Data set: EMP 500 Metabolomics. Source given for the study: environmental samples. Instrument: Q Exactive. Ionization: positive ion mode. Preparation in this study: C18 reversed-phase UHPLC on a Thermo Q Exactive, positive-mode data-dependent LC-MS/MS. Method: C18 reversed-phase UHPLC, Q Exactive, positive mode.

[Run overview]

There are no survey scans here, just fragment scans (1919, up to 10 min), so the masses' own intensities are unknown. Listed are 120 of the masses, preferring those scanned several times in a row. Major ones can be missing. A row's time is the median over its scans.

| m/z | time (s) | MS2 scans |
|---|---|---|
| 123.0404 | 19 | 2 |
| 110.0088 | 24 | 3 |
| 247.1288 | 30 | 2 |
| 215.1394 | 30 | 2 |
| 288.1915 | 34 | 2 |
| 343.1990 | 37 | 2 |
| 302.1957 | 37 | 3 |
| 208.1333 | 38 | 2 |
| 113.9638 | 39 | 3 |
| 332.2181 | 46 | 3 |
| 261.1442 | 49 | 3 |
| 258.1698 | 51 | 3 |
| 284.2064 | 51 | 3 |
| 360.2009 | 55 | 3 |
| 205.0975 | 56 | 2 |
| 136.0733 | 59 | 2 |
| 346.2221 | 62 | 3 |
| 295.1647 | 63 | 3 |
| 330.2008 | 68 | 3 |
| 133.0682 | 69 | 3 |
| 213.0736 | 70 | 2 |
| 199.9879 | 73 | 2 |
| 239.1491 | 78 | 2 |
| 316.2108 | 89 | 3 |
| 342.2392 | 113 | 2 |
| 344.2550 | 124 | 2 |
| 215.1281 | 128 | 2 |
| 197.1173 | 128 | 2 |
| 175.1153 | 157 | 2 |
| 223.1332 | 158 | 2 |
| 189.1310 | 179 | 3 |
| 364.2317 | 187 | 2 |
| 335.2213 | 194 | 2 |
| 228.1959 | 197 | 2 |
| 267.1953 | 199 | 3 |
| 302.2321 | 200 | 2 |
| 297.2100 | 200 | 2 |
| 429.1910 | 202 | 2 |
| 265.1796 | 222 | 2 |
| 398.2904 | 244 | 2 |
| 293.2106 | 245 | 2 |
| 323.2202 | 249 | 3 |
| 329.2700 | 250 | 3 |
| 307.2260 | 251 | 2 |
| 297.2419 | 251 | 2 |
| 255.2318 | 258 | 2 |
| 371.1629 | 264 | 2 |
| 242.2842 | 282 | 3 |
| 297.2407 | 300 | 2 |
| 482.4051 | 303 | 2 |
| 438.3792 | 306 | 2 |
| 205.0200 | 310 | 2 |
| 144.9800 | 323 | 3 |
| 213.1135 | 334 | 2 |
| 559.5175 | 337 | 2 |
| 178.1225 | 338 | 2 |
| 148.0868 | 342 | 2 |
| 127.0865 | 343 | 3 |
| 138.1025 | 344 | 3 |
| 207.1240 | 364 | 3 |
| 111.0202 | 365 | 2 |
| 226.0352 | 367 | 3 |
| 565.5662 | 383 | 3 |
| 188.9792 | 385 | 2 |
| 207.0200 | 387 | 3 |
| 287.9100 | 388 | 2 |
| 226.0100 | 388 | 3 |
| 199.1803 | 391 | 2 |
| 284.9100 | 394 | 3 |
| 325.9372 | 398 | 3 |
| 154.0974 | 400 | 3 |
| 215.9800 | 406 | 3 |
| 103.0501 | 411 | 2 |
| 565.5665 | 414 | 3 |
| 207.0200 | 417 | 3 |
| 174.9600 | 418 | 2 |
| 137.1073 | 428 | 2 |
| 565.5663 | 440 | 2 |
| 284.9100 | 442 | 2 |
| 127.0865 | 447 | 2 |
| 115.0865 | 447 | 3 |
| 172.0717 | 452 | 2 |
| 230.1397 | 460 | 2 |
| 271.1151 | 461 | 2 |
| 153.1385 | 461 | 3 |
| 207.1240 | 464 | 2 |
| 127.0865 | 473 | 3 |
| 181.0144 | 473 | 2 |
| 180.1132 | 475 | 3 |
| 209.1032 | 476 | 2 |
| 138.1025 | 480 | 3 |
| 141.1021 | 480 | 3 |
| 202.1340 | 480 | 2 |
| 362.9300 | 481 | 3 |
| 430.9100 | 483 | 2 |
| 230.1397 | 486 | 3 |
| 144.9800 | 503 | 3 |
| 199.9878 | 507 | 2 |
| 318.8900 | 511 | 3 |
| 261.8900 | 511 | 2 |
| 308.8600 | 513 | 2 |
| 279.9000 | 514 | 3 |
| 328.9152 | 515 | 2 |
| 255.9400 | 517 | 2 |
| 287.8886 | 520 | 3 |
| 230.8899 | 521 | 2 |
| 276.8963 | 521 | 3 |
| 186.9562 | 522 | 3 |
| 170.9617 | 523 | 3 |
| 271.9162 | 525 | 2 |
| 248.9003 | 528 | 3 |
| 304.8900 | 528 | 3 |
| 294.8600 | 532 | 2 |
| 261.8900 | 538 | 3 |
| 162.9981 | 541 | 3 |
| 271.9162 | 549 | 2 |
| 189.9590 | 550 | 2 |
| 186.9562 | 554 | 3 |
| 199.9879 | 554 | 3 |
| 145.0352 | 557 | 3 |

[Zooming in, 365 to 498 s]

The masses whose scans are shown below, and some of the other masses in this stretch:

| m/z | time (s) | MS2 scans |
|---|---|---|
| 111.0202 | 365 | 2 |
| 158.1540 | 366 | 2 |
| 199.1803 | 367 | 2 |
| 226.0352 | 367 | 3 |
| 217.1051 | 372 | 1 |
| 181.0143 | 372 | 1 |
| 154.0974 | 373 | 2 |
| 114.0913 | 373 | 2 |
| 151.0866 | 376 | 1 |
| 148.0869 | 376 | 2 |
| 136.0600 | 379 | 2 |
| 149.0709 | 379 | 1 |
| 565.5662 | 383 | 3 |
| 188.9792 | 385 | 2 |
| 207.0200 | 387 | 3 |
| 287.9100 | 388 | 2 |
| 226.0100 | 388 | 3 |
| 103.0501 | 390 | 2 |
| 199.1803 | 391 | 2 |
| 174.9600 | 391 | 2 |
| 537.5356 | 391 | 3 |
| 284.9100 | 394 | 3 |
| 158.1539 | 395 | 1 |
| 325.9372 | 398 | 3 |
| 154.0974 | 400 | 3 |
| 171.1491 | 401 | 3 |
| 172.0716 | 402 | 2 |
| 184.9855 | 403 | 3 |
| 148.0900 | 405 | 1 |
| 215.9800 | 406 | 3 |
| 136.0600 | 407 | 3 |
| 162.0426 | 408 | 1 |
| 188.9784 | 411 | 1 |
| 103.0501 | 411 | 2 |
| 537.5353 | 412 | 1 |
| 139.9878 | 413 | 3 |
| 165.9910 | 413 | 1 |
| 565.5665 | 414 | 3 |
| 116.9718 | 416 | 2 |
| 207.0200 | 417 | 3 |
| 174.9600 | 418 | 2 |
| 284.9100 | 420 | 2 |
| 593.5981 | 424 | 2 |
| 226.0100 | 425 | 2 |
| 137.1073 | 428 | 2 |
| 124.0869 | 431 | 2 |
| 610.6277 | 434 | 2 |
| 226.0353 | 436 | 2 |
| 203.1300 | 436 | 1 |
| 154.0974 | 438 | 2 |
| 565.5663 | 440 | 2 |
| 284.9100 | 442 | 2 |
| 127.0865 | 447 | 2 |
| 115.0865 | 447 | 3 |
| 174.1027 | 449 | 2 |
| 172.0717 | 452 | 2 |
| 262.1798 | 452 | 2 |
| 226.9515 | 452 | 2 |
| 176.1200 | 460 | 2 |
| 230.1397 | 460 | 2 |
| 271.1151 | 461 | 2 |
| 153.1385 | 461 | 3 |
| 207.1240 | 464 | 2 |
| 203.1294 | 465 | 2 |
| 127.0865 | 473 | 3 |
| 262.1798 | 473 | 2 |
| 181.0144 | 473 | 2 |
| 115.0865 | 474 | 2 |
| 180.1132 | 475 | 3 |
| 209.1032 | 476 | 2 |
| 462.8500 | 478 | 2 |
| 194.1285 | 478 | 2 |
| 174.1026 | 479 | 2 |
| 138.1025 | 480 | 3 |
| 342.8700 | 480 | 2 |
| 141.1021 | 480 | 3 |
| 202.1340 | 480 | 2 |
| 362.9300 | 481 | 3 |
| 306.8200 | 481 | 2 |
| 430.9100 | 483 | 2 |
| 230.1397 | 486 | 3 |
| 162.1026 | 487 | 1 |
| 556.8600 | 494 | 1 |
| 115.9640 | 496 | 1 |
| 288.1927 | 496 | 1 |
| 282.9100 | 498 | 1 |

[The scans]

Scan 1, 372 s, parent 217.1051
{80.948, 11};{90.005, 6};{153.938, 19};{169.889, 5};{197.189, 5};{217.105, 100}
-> Reads as inorganic or metal-containing ion. A better scan would help confirm this. Estimated probability 0.78.

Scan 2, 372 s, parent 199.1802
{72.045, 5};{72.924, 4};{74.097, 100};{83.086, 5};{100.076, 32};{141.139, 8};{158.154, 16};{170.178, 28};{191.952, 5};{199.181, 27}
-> C11H23N2O+; most likely C11H22N2O as [M+H]+. No structure assigned. Estimated probability 0.85.
Fragment ions:
m/z 199.181 C11H23N2O+ (precursor)
m/z 158.154 C9H20NO+
m/z 141.139 C8H17N2+
m/z 100.076 C5H10NO+
m/z 83.086 C6H11+
m/z 74.097 C4H12N+
m/z 72.045 C3H6NO+
Candidates for C11H22N2O [M+H]+, with the chance of each:
3-cyclohexyl-1,1-diethylurea, CCN(CC)C(=O)NC1CCCCC1, p=36%
none of these, p=64%

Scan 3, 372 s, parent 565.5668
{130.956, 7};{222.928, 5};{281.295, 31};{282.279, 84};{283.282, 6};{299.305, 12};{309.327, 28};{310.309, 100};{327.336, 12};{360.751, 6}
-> Likely N-[2-(hexadecanoylamino)ethyl]octadecanamide, CCCCCCCCCCCCCCCCCC(=O)NCCNC(=O)CCCCCCCCCCCCCCC or a close isomer (C36H72N2O2, [M+H]+). Estimated probability 0.73. Class: Fatty Acyls.
Fragment ions:
m/z 327.336 C20H43N2O+
m/z 310.309 C20H40NO+
m/z 309.327 C20H41N2+
m/z 299.305 C18H39N2O+
m/z 282.279 C18H36NO+
m/z 281.295 C18H37N2+

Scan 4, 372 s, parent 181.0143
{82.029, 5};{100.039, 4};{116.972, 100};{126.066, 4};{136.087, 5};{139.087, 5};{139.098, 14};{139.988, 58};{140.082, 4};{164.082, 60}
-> Reads as inorganic or metal-containing ion. A better scan would help confirm this. Estimated probability 0.77.

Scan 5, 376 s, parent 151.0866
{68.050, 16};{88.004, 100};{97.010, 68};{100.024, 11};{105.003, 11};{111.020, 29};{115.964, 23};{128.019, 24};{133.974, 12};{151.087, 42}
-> Ion formula probably C8H11N2O+. The call may need more than this one scan. Much of the strong signal is not assigned to this ion.

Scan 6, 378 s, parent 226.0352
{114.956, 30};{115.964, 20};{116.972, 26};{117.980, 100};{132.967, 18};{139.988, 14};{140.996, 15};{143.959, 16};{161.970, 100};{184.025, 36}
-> Reads as inorganic or metal-containing ion. Estimated probability 0.80.

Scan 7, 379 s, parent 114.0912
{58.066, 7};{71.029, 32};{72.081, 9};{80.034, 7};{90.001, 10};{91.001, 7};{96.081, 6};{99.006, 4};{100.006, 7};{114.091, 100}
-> The ion is C6H12NO+.

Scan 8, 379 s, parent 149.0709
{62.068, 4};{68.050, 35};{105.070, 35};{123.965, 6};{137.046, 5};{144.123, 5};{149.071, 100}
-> C8H9N2O+; most likely C8H8N2O as [M+H]+. No structure assigned.

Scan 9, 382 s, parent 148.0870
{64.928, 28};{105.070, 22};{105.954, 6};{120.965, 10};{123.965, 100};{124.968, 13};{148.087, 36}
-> The ion is C8H10N3+. A better scan would help confirm this. Much of the strong signal is not assigned to this ion.

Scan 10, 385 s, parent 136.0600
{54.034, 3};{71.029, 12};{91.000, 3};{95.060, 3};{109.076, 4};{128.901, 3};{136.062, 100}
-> Ion formula probably C4H10NO4+. A better scan would help confirm this.

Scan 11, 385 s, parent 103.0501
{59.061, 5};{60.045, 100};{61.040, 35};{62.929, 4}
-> [M+H]+ of C3H6N2O2, probably Acetylurea, CC(=O)NC(N)=O. Estimated probability 0.80.
Fragment ions:
m/z 60.045 C2H6NO+
m/z 59.061 C2H7N2+
Candidates for C3H6N2O2 [M+H]+, with the chance of each:
Acetylurea, CC(=O)NC(N)=O, p=80%
none of these, p=20%

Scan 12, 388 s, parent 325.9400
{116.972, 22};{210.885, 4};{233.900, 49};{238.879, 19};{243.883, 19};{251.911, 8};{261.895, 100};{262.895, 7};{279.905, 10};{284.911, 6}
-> Reads as inorganic or metal-containing ion. Estimated probability 0.80.

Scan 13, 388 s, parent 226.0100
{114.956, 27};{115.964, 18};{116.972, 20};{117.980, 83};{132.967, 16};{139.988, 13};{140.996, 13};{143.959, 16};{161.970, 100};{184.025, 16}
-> Reads as inorganic or metal-containing ion. Estimated probability 0.80.

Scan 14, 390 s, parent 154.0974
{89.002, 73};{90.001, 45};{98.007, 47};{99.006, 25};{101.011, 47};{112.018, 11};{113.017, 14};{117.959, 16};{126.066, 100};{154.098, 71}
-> C7H12N3O+; most likely C7H11N3O as [M+H]+. No structure assigned. Much of the strong signal is not assigned to this ion.

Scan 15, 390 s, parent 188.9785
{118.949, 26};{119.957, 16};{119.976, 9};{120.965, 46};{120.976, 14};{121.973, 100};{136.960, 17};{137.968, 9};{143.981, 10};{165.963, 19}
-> Reads as inorganic or metal-containing ion. Estimated probability 0.80.

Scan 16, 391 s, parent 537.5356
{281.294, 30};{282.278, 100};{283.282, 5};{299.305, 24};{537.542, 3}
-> [M+H]+ of C34H68N2O2; a weak lead is N-[2-(hexadecanoylamino)ethyl]hexadecanamide, CCCCCCCCCCCCCCCC(=O)NCCNC(=O)CCCCCCCCCCCCCCC or something close to it. Estimated probability 0.68. Class: Fatty Acyls.
Fragment ions:
m/z 299.305 C18H39N2O+
m/z 282.278 C18H36NO+
m/z 281.294 C18H37N2+

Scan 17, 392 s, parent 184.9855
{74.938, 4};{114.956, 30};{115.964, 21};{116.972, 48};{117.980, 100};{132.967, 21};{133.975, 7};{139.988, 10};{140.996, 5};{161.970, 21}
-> Reads as inorganic or metal-containing ion. Estimated probability 0.80.

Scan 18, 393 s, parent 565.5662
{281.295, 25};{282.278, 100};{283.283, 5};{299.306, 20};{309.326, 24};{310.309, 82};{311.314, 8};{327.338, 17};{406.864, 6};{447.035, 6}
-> Likely N-[2-(hexadecanoylamino)ethyl]octadecanamide, CCCCCCCCCCCCCCCCCC(=O)NCCNC(=O)CCCCCCCCCCCCCCC or a close isomer (C36H72N2O2, [M+H]+). Estimated probability 0.73.
Fragment ions:
m/z 327.338 C20H43N2O+
m/z 310.309 C20H40NO+
m/z 309.326 C20H41N2+
m/z 299.306 C18H39N2O+
m/z 282.278 C18H36NO+
m/z 281.295 C18H37N2+

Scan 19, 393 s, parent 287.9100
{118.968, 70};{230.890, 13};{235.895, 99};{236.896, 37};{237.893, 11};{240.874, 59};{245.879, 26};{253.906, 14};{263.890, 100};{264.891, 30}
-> Reads as inorganic or metal-containing ion. Estimated probability 0.80.

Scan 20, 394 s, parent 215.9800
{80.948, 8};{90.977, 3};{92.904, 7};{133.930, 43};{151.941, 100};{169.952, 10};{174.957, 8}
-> Reads as inorganic or metal-containing ion. Estimated probability 0.80.

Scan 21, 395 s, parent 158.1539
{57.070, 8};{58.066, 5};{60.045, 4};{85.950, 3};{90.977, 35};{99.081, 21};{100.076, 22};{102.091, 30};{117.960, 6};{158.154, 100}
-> C9H20NO+; most likely C9H19NO as [M+H]+. No structure assigned. Estimated probability 0.89.
Fragment ions:
m/z 158.154 C9H20NO+ (precursor)
m/z 102.091 C5H12NO+
m/z 100.076 C5H10NO+
m/z 99.081 C6H11O+
m/z 60.045 C2H6NO+
m/z 58.066 C3H8N+
m/z 57.070 C4H9+

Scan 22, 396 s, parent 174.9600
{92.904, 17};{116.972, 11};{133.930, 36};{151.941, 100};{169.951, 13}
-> Reads as inorganic or metal-containing ion. Estimated probability 0.80.

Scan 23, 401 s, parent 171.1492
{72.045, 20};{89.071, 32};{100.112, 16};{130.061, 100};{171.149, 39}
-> C9H19N2O+; most likely C9H18N2O as [M+H]+. No structure assigned.

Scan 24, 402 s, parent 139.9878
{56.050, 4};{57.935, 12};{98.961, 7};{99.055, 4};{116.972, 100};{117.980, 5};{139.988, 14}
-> Reads as inorganic or metal-containing ion. Estimated probability 0.80.

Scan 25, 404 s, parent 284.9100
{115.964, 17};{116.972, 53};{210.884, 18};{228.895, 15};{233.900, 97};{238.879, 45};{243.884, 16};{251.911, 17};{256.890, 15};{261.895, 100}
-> Reads as inorganic or metal-containing ion. Estimated probability 0.80.

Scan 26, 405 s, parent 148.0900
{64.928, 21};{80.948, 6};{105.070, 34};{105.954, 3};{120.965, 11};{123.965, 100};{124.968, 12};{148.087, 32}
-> Reads as inorganic or metal-containing ion. A better scan would help confirm this. Estimated probability 0.76.

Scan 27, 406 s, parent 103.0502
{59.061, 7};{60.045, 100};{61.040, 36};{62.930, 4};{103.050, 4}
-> [M+H]+ of C3H6N2O2, probably Acetylurea, CC(=O)NC(N)=O. Estimated probability 0.80.
Fragment ions:
m/z 103.050 C3H7N2O2+ (precursor)
m/z 60.045 C2H6NO+
m/z 59.061 C2H7N2+
Candidates for C3H6N2O2 [M+H]+, with the chance of each:
Acetylurea, CC(=O)NC(N)=O, p=80%
none of these, p=20%

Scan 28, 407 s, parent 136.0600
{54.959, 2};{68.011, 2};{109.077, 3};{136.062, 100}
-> Ion formula probably C4H10NO4+. A better scan would help confirm this.

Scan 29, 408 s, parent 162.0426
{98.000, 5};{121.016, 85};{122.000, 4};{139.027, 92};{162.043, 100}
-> Reads as calcium adduct ion (CaC2H10N4O2+). Estimated probability 0.67.

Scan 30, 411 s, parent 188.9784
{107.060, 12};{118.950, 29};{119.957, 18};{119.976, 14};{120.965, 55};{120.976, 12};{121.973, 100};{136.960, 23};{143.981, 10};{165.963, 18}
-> Reads as inorganic or metal-containing ion. Estimated probability 0.80.

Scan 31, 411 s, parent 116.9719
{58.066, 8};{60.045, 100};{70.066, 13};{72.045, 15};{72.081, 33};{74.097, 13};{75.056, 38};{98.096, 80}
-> Unassigned.

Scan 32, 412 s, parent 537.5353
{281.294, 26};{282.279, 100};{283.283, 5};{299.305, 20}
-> [M+H]+ of C34H68N2O2; a weak lead is N-[2-(hexadecanoylamino)ethyl]hexadecanamide, CCCCCCCCCCCCCCCC(=O)NCCNC(=O)CCCCCCCCCCCCCCC or something close to it. Estimated probability 0.68. Class: Fatty Acyls.
Fragment ions:
m/z 299.305 C18H39N2O+
m/z 282.279 C18H36NO+
m/z 281.294 C18H37N2+

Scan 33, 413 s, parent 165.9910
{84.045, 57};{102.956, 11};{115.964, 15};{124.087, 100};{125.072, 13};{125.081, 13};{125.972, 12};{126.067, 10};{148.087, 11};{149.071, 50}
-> Unassigned.

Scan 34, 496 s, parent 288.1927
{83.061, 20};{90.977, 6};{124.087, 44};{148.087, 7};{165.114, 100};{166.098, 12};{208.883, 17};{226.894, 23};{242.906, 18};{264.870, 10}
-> Ion formula probably C14H22N7+. This ion alone may not settle the call. Estimated probability 0.65.
Fragment ions:
m/z 165.114 C8H13N4+
m/z 148.087 C8H10N3+
m/z 124.087 C6H10N3+
m/z 83.061 C4H7N2+

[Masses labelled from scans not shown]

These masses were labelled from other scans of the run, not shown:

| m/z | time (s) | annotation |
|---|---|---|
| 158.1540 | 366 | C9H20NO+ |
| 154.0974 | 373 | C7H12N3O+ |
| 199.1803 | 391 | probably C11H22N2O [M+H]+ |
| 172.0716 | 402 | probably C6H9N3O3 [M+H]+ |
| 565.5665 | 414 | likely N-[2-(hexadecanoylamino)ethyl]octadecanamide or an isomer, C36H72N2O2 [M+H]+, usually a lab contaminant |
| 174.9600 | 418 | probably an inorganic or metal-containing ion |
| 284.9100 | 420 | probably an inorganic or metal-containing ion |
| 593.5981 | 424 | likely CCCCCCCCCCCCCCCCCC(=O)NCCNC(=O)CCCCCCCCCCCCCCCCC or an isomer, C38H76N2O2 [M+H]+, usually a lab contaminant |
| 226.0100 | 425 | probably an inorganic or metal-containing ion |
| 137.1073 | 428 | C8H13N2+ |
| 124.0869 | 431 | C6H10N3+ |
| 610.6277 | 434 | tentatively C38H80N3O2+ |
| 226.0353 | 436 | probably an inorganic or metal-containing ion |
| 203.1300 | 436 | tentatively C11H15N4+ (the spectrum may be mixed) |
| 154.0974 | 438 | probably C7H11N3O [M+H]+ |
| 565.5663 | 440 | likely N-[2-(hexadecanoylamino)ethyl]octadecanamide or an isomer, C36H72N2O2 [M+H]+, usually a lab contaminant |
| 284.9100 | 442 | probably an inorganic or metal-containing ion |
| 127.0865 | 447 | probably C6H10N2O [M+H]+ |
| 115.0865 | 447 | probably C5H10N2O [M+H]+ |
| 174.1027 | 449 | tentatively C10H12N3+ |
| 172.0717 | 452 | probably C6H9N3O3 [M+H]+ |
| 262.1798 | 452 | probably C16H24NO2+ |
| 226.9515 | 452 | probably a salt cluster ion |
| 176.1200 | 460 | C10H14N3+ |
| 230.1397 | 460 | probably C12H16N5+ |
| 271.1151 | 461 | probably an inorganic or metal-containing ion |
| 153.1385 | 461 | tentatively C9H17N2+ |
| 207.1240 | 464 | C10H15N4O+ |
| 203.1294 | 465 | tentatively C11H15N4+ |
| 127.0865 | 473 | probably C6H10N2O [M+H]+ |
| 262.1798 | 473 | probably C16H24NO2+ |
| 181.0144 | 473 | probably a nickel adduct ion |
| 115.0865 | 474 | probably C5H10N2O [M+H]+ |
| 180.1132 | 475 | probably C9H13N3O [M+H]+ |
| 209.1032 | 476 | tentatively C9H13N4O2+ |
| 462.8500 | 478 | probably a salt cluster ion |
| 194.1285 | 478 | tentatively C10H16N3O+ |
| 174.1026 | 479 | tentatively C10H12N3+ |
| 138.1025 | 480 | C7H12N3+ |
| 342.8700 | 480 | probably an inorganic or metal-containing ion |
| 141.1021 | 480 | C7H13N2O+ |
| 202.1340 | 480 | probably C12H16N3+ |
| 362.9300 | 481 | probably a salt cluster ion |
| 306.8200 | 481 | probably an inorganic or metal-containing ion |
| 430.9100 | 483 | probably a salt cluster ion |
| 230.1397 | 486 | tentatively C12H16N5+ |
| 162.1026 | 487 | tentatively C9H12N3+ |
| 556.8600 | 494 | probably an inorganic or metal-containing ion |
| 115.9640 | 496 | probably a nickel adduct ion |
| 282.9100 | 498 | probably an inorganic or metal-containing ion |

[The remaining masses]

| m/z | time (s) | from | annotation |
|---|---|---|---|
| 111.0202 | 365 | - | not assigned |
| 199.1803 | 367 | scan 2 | probably C11H22N2O [M+H]+ |
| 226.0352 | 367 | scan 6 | probably an inorganic or metal-containing ion |
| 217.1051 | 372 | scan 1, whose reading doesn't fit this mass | not assigned |
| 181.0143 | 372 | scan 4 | probably an inorganic or metal-containing ion |
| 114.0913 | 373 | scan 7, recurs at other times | probably C6H12NO+ (perhaps background, or a peak's tail) |
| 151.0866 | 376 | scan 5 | tentatively C8H11N2O+ (the spectrum may be mixed) |
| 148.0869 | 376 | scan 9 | probably C8H10N3+ (the spectrum may be mixed) |
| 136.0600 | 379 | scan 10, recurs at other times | tentatively C4H10NO4+ (perhaps background, or a peak's tail) |
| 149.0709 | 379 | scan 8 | probably C8H8N2O [M+H]+ |
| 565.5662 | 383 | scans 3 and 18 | likely N-[2-(hexadecanoylamino)ethyl]octadecanamide or an isomer, C36H72N2O2 [M+H]+, usually a lab contaminant |
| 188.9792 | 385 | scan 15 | probably an inorganic or metal-containing ion |
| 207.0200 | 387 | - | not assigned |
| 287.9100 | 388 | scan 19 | probably an inorganic or metal-containing ion |
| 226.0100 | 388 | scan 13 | probably an inorganic or metal-containing ion |
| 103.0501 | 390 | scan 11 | likely Acetylurea, C3H6N2O2 [M+H]+ |
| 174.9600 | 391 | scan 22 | probably an inorganic or metal-containing ion |
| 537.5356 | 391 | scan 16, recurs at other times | tentatively N-[2-(hexadecanoylamino)ethyl]hexadecanamide or an isomer, C34H68N2O2 [M+H]+, usually a lab contaminant (perhaps background, or a peak's tail) |
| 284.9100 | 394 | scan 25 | probably an inorganic or metal-containing ion |
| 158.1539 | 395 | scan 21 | probably C9H19NO [M+H]+ |
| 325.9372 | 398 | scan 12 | probably an inorganic or metal-containing ion |
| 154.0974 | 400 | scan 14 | probably C7H11N3O [M+H]+ (the spectrum may be mixed) |
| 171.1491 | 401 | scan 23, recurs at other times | probably C9H18N2O [M+H]+ (perhaps background, or a peak's tail) |
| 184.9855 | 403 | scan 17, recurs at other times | probably an inorganic or metal-containing ion (perhaps background, or a peak's tail) |
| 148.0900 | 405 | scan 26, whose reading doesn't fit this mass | not assigned |
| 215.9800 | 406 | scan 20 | probably an inorganic or metal-containing ion |
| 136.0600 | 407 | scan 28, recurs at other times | tentatively C4H10NO4+ (perhaps background, or a peak's tail) |
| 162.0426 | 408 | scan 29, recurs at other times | probably a calcium adduct ion (perhaps background, or a peak's tail) |
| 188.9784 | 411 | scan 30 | probably an inorganic or metal-containing ion |
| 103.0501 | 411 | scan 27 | likely Acetylurea, C3H6N2O2 [M+H]+ |
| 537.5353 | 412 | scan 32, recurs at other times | tentatively N-[2-(hexadecanoylamino)ethyl]hexadecanamide or an isomer, C34H68N2O2 [M+H]+, usually a lab contaminant (perhaps background, or a peak's tail) |
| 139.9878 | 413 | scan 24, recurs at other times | probably an inorganic or metal-containing ion (perhaps background, or a peak's tail) |
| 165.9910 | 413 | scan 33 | not assigned |
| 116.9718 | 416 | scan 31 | not assigned |
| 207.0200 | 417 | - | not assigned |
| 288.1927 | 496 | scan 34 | tentatively C14H22N7+ |